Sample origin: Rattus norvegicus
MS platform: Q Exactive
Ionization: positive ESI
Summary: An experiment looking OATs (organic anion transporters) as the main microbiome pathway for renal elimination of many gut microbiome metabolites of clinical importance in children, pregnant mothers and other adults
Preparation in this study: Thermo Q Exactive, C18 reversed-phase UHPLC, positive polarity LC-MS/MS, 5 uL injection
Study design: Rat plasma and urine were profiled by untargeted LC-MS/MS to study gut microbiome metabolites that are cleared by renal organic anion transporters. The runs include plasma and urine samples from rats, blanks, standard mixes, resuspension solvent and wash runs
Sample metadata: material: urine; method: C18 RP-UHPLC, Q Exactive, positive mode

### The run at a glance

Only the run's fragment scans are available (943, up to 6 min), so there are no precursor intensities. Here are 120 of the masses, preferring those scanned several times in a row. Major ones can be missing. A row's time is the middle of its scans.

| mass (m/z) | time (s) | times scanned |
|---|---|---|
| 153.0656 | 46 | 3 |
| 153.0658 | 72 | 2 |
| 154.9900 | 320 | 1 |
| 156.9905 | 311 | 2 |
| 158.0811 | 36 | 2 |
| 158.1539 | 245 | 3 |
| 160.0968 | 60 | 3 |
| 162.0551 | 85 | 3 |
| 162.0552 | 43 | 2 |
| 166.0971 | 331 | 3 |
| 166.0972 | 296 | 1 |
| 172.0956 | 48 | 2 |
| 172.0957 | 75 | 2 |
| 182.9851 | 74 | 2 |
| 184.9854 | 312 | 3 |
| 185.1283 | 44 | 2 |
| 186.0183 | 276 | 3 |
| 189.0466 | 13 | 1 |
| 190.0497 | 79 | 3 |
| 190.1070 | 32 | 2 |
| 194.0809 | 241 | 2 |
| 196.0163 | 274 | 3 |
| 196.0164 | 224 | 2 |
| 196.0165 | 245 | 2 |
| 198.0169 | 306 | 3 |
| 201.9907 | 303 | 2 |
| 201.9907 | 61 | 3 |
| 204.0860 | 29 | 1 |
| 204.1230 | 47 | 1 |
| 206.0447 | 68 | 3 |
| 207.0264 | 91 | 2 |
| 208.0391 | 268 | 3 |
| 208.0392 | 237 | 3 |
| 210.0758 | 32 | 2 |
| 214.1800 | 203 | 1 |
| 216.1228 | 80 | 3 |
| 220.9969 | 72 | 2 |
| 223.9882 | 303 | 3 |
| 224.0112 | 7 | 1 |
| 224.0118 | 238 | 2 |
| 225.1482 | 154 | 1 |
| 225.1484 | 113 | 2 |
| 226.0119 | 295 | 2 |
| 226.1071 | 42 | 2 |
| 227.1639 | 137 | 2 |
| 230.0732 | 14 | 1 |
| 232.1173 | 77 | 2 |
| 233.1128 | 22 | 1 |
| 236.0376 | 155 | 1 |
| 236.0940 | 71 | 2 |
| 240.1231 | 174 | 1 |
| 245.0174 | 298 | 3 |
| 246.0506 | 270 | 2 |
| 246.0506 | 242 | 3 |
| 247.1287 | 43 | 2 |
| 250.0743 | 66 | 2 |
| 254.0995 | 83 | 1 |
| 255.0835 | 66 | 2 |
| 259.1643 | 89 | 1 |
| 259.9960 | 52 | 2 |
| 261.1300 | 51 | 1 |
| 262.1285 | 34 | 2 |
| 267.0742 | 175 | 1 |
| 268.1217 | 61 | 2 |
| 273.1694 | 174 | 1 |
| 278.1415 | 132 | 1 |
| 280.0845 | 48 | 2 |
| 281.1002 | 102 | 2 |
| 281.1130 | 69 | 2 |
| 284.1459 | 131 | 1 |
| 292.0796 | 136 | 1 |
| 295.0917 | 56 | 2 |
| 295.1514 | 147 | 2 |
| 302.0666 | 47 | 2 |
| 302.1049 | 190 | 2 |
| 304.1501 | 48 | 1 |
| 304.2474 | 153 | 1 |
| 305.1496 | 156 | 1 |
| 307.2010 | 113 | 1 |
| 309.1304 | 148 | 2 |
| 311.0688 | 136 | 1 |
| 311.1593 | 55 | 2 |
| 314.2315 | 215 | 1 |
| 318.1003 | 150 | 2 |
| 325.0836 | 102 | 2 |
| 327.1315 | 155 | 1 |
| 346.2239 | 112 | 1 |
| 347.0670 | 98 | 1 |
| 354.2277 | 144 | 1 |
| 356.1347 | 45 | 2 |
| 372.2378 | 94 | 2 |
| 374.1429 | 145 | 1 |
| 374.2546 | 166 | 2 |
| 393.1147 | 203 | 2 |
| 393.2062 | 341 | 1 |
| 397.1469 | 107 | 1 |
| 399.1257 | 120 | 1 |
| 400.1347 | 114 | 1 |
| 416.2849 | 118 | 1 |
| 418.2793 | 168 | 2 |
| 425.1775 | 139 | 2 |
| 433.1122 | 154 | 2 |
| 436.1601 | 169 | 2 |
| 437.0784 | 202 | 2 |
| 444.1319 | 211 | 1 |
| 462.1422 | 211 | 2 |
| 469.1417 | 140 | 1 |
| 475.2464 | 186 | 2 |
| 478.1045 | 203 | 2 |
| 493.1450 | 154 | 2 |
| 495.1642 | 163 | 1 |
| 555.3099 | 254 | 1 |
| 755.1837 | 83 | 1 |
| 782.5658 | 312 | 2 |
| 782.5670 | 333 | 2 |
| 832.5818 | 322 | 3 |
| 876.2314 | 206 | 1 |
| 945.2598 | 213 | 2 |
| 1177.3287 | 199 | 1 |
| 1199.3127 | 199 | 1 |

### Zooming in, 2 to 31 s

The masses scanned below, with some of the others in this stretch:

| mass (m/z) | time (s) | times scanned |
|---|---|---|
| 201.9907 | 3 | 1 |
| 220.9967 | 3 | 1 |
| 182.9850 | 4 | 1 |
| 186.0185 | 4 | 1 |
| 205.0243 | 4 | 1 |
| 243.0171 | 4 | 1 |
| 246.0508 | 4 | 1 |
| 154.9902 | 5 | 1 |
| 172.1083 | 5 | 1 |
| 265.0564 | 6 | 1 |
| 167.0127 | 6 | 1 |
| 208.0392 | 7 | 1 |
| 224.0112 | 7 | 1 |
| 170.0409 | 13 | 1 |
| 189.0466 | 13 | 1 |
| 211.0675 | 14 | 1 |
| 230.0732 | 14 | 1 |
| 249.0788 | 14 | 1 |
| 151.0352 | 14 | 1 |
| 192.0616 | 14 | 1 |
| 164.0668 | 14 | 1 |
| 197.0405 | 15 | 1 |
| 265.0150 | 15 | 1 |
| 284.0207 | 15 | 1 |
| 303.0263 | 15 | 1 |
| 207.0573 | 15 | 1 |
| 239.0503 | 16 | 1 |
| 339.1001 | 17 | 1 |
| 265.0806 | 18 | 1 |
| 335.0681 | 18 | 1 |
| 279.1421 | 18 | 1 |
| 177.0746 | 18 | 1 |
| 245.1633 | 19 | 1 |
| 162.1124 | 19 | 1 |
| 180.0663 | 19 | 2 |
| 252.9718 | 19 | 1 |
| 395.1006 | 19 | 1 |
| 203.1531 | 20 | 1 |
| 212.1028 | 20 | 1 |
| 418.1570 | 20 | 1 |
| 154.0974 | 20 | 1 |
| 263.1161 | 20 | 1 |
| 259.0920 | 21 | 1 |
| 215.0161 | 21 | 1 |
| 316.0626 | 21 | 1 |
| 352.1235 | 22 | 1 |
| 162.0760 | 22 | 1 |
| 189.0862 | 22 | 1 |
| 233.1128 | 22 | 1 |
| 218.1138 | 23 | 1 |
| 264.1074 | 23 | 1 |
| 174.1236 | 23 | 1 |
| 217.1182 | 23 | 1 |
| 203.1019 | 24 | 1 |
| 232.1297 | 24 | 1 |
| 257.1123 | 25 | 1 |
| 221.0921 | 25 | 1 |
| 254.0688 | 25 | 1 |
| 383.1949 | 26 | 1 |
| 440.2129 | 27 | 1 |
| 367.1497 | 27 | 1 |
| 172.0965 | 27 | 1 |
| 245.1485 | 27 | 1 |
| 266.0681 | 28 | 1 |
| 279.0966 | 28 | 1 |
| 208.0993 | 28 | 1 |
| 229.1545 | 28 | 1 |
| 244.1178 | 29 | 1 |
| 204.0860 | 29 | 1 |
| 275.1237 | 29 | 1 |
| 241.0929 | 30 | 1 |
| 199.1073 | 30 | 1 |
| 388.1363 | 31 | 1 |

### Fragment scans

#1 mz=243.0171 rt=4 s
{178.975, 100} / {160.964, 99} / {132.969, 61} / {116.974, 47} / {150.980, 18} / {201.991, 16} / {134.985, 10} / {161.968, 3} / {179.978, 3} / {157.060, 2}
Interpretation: Reads as inorganic or metal-containing ion.

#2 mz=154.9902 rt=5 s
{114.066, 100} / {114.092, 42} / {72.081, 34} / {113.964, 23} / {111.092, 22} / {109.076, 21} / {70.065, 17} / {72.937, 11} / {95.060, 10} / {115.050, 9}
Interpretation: Probably not a sample metabolite as such: iron adduct ion, FeC4H7N2O+. This scan alone may not settle the call.

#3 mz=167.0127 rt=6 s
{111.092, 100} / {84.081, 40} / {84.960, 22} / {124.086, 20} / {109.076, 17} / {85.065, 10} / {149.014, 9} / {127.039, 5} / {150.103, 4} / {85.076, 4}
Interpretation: Probably not a sample metabolite as such: calcium adduct ion, CaC5H7N2O2+. This scan alone may not settle the call.

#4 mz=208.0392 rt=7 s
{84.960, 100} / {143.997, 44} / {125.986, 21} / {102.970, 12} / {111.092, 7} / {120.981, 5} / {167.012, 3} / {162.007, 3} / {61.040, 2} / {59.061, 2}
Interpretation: Probably not a sample metabolite as such: calcium adduct ion, CaC7H10N3O2+.

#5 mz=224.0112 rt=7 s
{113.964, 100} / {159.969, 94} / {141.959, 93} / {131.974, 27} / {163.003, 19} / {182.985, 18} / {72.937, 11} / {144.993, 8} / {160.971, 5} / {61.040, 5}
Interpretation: Reads as inorganic or metal-containing ion.

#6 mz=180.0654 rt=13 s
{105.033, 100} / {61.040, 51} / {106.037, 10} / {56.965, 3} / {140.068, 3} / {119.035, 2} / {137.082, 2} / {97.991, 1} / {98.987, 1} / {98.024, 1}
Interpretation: Ion formula C9H10NO3+; adduct and structure open. Class: Benzene and substituted derivatives.
Peak assignments: 105.033 C7H5O+

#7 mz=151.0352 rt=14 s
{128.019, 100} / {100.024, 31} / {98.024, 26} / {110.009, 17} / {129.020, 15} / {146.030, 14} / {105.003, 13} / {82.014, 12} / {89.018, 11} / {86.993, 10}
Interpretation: Probably not a sample metabolite as such: magnesium adduct ion, MgC5H7N2O2+.

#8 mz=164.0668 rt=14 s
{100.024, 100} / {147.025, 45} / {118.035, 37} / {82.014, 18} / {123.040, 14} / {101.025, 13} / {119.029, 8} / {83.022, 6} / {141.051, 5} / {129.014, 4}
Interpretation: Probably not a sample metabolite as such: magnesium adduct ion, MgC6H10N3O+.

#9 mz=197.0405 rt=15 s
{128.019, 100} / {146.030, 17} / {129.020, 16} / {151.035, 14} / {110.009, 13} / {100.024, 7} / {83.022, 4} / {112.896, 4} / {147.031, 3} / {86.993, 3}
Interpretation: Probably not a sample metabolite as such: magnesium adduct ion, MgC6H9N2O4+.

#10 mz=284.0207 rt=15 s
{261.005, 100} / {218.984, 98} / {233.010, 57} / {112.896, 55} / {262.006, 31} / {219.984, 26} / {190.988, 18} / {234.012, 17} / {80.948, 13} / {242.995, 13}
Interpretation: Reads as metal adduct ion.

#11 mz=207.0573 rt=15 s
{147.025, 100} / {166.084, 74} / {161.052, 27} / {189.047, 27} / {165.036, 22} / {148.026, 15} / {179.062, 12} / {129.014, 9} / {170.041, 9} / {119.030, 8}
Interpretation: Neutral losses: H2O to 189.047, CO to 179.062, CH2O2 to 161.052. No confident formula. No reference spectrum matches.

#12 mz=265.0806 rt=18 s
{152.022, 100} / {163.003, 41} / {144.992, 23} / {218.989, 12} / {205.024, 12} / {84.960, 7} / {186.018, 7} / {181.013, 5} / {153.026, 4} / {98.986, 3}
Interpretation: Tentative formulas, best first: C12H13N2O5+, score 0.10. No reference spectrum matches.

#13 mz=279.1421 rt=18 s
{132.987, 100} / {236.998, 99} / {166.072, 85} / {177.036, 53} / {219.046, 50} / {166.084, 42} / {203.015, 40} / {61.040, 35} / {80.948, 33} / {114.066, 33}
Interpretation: Fragments with one fitting formula: 114.066 C4H8N3O+. No confident formula. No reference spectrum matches.

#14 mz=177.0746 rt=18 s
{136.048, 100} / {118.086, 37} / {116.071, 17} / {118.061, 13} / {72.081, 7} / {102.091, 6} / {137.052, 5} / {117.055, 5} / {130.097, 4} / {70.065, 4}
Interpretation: Fragments with one fitting formula: 116.071 C5H10NO2+, 72.081 C4H10N+. No confident formula. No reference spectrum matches.

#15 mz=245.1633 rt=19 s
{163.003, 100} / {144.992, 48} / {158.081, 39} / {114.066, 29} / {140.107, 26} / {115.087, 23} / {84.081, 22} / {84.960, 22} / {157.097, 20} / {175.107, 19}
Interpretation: Fragments with one fitting formula: 140.107 C8H14NO+, 115.087 C5H11N2O+, 84.081 C5H10N+. Possible markers: 84.081 (lysine or pipecolate immonium). No confident formula. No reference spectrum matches.

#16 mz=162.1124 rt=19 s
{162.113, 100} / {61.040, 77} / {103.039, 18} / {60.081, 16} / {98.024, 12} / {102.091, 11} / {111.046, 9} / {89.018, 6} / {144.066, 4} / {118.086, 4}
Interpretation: Ion formula C7H16NO3+; adduct and structure open.

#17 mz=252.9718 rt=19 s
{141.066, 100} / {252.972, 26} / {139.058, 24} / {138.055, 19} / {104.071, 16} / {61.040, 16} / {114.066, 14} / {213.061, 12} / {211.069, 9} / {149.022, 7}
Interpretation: No confident formula. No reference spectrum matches.

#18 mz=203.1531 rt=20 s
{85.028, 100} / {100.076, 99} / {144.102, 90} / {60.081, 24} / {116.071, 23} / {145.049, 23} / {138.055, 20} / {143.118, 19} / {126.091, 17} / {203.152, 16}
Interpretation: Fragments with one fitting formula: 144.102 C7H14NO2+, 60.081 C3H10N+. No confident formula. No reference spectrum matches.

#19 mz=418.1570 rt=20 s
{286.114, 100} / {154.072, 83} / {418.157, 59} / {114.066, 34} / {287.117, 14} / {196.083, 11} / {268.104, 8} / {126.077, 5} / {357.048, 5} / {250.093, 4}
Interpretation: C15H24N5O9+; most likely C15H23N5O9 as [M+H]+. No structure assigned.
Peak assignments: 114.066 C4H8N3O+ | 154.072 C5H8N5O+ | 196.083 C7H10N5O2+ | 250.093 C10H12N5O3+ | 286.114 C10H16N5O5+ | 418.157 precursor

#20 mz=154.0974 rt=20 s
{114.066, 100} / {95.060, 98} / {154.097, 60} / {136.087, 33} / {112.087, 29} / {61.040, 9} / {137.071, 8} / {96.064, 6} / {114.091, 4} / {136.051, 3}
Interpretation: [M+H]+ of C7H11N3O; best candidate, uncertain: N-Acetylhistamine, CC(=O)NCCc1c[nH]cn1.
Peak assignments: 95.060 C5H7N2+ | 112.087 C5H10N3+ | 114.066 C4H8N3O+ | 136.087 C7H10N3+ | 137.071 C7H9N2O+ | 154.097 precursor
Chance of each structure for C7H11N3O [M+H]+: N-Acetylhistamine, CC(=O)NCCc1c[nH]cn1, p=0.53 | not listed, p=0.47

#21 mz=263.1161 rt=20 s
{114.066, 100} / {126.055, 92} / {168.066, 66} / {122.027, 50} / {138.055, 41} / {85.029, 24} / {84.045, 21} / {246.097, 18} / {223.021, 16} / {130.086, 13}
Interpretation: Fragments with one fitting formula: 130.086 C6H12NO2+, 126.055 C6H8NO2+, 114.066 C4H8N3O+, 85.029 C4H5O2+, 84.045 C4H6NO+. Possible markers: 84.045 (glutamate or glutamine fragment). No confident formula. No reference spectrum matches.

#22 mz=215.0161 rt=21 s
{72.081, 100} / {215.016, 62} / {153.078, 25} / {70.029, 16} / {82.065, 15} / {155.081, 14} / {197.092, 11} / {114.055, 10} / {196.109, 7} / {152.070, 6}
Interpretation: Ion formula probably C6H8NaO7+. The call may need more than this one scan. Some main peaks are unassigned, so the spectrum may be mixed.

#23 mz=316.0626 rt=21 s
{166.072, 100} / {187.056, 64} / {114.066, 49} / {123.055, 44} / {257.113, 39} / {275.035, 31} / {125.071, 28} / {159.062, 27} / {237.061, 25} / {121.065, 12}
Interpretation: Fragments with one fitting formula: 121.065 C8H9O+, 114.066 C4H8N3O+. No confident formula. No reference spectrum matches.

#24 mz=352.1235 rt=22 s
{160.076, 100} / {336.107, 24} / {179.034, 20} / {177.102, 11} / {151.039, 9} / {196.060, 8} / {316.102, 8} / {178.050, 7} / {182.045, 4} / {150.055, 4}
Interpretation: No confident formula. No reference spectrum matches.

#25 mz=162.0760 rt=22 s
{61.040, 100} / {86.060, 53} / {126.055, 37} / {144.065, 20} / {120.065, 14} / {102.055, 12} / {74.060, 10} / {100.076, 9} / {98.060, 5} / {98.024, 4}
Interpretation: C6H12NO4+; most likely C6H11NO4 as [M+H]+. No structure assigned.
Peak assignments: 74.060 C3H8NO+ | 86.060 C4H8NO+ | 98.024 C4H4NO2+ | 98.060 C5H8NO+ | 100.076 C5H10NO+ | 102.055 C4H8NO2+ | 120.065 C4H10NO3+ | 126.055 C6H8NO2+ | 144.065 C6H10NO3+

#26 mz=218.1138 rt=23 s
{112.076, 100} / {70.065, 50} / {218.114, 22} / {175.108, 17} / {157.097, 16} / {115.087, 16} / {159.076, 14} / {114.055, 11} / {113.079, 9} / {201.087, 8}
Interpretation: Tentatively Acetylcitrulline, CC(=O)NC(CCCNC(N)=O)C(=O)O or a related isomer (C8H15N3O4, [M+H]+). Class: Carboxylic acids and derivatives.
Peak assignments: 70.065 C4H8N+ | 112.076 C6H10NO+ | 114.055 C5H8NO2+ | 115.087 C5H11N2O+ | 157.097 C7H13N2O2+ | 159.076 C6H11N2O3+ | 175.108 C7H15N2O3+ | 201.087 C8H13N2O4+ | 218.114 precursor
Chance of each structure for C8H15N3O4 [M+H]+: Acetylcitrulline, CC(=O)NC(CCCNC(N)=O)C(=O)O, p=0.14 | not listed, p=0.86

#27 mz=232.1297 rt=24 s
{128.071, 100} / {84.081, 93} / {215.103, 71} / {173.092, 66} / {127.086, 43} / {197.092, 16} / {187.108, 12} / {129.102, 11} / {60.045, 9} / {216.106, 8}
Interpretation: [M+H]+ of C9H17N3O4; best candidate, uncertain: N-acetylhomocitrulline, CC(=O)NC(CCCCNC(N)=O)C(=O)O.
Peak assignments: 60.045 C2H6NO+ | 84.081 C5H10N+ | 127.086 C6H11N2O+ | 128.071 C6H10NO2+ | 129.102 C6H13N2O+ | 173.092 C7H13N2O3+ | 187.108 C8H15N2O3+ | 197.092 C9H13N2O3+ | 215.103 C9H15N2O4+
Chance of each structure for C9H17N3O4 [M+H]+: N-acetylhomocitrulline, CC(=O)NC(CCCCNC(N)=O)C(=O)O, p=0.58 | 6-acetamido-2-(carbamoylamino)hexanoic acid, CC(=O)NCCCCC(NC(N)=O)C(=O)O, p=0.04 | not listed, p=0.38

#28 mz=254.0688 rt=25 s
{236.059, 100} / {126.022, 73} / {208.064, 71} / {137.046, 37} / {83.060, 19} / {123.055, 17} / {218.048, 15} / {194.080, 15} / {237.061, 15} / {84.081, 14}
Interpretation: Neutral losses: H2O to 236.059, 2 H2O to 218.048, CH2O2 to 208.064. Fragments with one fitting formula: 137.046 C5H5N4O+, 123.055 C6H7N2O+, 84.081 C5H10N+, 83.060 C4H7N2+. Tentative formulas, best first: C8H16NO6S+, score 0.34; C10H13N3O3P+, score 0.08. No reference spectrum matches.

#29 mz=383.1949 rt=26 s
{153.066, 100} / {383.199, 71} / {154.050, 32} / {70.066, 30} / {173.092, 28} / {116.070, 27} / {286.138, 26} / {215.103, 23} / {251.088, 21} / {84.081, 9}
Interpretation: Fragments with one fitting formula: 173.092 C7H13N2O3+, 154.050 C7H8NO3+, 153.066 C7H9N2O2+, 116.070 C5H10NO2+, 84.081 C5H10N+, 70.066 C4H8N+. Possible markers: 70.066 (proline immonium). No confident formula. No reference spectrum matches.

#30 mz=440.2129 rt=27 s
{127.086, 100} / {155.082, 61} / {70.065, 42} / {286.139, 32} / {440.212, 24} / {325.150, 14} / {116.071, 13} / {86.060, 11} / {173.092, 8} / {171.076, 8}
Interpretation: Likely NCC(=O)N1CCCC1C(=O)N1CC(O)CC1C(=O)NCC(=O)N1CCCC1C(=O)O or a close isomer (C19H29N5O7, [M+H]+).
Peak assignments: 70.065 C4H8N+ | 86.060 C4H8NO+ | 116.071 C5H10NO2+ | 127.086 C6H11N2O+ | 155.082 C7H11N2O2+ | 171.076 C7H11N2O3+ | 173.092 C7H13N2O3+ | 286.139 C12H20N3O5+ | 325.150 C14H21N4O5+ | 440.212 precursor

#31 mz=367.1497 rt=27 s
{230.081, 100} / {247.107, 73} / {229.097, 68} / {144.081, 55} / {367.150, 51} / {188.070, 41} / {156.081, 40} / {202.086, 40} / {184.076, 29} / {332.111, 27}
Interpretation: Likely 1-beta-D-Glucopyranosyl-L-tryptophan, NC(Cc1cn(C2OC(CO)C(O)C(O)C2O)c2ccccc12)C(=O)O or a close isomer (C17H22N2O7, [M+H]+).
Peak assignments: 144.081 C10H10N+ | 156.081 C11H10N+ | 184.076 C12H10NO+ | 188.070 C11H10NO2+ | 202.086 C12H12NO2+ | 229.097 C13H13N2O2+ | 230.081 C13H12NO3+ | 247.107 C13H15N2O3+ | 332.111 C17H18NO6+ | 367.150 precursor

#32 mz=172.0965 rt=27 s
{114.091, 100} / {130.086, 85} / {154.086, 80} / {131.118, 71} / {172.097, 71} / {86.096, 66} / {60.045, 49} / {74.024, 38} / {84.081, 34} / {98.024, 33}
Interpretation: Ion formula C8H14NO3+; adduct and structure open.
Peak assignments: 60.045 C2H6NO+ | 74.024 C2H4NO2+ | 84.081 C5H10N+ | 86.096 C5H12N+ | 98.024 C4H4NO2+ | 114.091 C6H12NO+ | 130.086 C6H12NO2+ | 154.086 C8H12NO2+ | 172.097 precursor

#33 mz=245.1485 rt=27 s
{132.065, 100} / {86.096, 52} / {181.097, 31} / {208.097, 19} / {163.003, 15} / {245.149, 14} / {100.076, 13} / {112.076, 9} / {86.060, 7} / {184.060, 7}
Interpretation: C11H21N2O4+; most likely C11H20N2O4 as [M+H]+. No structure assigned. Class: Carboxylic acids and derivatives.
Peak assignments: 86.060 C4H8NO+ | 86.096 C5H12N+ | 100.076 C5H10NO+ | 112.076 C6H10NO+ | 132.065 C5H10NO3+ | 181.097 C9H13N2O2+ | 245.149 precursor
Chance of each structure for C11H20N2O4 [M+H]+: CC(C)CC(N)C(=O)N1CC(O)CC1C(=O)O, p=0.12 | isoleucyl-hydroxyproline, CCC(C)C(N)C(=O)N1CC(O)CC1C(=O)O, p=0.09 | not listed, p=0.79

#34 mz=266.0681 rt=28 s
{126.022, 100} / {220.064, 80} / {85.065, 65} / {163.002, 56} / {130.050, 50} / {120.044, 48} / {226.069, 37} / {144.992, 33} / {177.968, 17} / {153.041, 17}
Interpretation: Neutral losses: CH2O2 to 220.064. Fragments with one fitting formula: 130.050 C5H8NO3+, 85.065 C5H9O+. Tentative formulas, best first: C12H13ClN3O2+, score 0.23; C9H16NO6S+, score 0.15. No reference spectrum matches.

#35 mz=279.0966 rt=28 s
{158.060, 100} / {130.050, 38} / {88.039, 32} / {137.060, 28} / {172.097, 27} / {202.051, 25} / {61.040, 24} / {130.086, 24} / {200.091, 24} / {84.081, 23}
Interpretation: Fragments with one fitting formula: 172.097 C8H14NO3+, 130.086 C6H12NO2+, 130.050 C5H8NO3+, 88.039 C3H6NO2+, 84.081 C5H10N+. Possible markers: 84.081 (lysine or pipecolate immonium). Tentative formulas, best first: C13H15N2O5+, score 0.40. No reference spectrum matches.

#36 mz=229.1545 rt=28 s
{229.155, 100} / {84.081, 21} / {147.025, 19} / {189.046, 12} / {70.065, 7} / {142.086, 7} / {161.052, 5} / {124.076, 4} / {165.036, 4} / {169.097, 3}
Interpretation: Ion formula probably C11H21N2O3+.

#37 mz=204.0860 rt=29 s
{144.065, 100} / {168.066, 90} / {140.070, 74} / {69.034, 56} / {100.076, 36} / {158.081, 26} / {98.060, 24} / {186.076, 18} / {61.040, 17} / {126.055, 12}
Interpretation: C8H14NO5+; most likely C8H13NO5 as [M+H]+. No structure assigned.
Peak assignments: 69.034 C4H5O+ | 98.060 C5H8NO+ | 100.076 C5H10NO+ | 126.055 C6H8NO2+ | 140.070 C7H10NO2+ | 144.065 C6H10NO3+ | 158.081 C7H12NO3+ | 168.066 C8H10NO3+ | 186.076 C8H12NO4+
Chance of each structure for C8H13NO5 [M+H]+: N2-Acetyl-aminoadipate, CC(=O)NC(CCCC(=O)O)C(=O)O, p=0.10 | not listed, p=0.90

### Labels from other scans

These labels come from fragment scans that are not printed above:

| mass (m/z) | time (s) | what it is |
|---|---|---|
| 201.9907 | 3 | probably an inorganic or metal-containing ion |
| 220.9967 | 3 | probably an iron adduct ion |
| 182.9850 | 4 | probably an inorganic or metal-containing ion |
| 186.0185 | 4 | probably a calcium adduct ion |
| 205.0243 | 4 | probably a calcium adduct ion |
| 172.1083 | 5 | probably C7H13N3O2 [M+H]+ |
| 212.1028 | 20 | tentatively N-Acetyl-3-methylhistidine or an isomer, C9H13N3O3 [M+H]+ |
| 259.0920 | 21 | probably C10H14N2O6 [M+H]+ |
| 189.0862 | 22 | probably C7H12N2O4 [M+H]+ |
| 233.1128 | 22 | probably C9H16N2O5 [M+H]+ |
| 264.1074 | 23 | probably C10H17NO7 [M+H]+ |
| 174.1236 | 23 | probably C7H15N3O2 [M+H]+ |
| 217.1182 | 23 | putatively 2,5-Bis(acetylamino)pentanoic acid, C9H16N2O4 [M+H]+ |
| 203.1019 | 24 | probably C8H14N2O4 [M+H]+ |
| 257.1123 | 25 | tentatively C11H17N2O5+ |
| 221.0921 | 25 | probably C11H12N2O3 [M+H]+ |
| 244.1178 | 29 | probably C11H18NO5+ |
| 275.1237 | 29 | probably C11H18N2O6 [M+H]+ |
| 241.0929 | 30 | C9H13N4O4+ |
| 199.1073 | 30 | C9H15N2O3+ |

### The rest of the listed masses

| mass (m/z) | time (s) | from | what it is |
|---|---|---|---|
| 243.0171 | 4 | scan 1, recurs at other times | probably an inorganic or metal-containing ion (perhaps background, or a peak's tail) |
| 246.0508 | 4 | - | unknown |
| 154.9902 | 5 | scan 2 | probably an iron adduct ion |
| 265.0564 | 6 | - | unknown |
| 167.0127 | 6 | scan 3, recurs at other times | probably a calcium adduct ion (perhaps background, or a peak's tail) |
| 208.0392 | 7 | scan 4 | probably a calcium adduct ion |
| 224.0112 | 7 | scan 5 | probably an inorganic or metal-containing ion |
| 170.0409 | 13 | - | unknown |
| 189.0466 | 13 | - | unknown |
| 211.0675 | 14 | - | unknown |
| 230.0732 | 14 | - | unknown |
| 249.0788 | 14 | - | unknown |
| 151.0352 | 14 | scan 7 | probably a magnesium adduct ion |
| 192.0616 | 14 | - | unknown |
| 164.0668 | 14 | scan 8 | probably a magnesium adduct ion |
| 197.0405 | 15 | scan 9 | probably a magnesium adduct ion |
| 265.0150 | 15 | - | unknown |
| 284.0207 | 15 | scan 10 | probably a metal adduct ion |
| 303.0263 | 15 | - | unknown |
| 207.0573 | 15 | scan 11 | unknown |
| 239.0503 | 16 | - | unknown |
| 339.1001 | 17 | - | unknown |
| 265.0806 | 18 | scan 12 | unknown |
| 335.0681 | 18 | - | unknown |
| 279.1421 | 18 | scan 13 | unknown |
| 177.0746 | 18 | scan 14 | unknown |
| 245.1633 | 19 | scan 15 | unknown |
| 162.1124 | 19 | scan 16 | probably C7H16NO3+ |
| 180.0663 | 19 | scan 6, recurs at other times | C9H10NO3+ (perhaps background, or a peak's tail) |
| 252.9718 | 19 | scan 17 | unknown |
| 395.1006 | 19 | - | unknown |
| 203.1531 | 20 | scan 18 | unknown |
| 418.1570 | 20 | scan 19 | probably C15H23N5O9 [M+H]+ |
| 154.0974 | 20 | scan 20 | tentatively N-Acetylhistamine, C7H11N3O [M+H]+ |
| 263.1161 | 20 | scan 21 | unknown |
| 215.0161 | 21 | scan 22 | tentatively C6H8NaO7+ (the spectrum may be mixed) |
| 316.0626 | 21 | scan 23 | unknown |
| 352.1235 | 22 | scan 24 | unknown |
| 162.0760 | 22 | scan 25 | probably C6H11NO4 [M+H]+ |
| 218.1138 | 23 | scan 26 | tentatively Acetylcitrulline or an isomer, C8H15N3O4 [M+H]+ |
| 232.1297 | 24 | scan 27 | tentatively N-acetylhomocitrulline, C9H17N3O4 [M+H]+ |
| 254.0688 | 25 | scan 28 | unknown |
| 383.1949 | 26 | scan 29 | unknown |
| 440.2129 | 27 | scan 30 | likely NCC(=O)N1CCCC1C(=O)N1CC(O)CC1C(=O)NCC(=O)N1CCCC1C(=O)O or an isomer, C19H29N5O7 [M+H]+ |
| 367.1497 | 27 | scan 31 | likely 1-beta-D-Glucopyranosyl-L-tryptophan or an isomer, C17H22N2O7 [M+H]+ |
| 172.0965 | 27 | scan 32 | C8H14NO3+ |
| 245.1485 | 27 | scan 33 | probably C11H20N2O4 [M+H]+ |
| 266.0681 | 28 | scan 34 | unknown |
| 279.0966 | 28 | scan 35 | unknown |
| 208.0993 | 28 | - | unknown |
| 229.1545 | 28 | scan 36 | tentatively C11H21N2O3+ |
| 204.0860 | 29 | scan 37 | probably C8H13NO5 [M+H]+ |
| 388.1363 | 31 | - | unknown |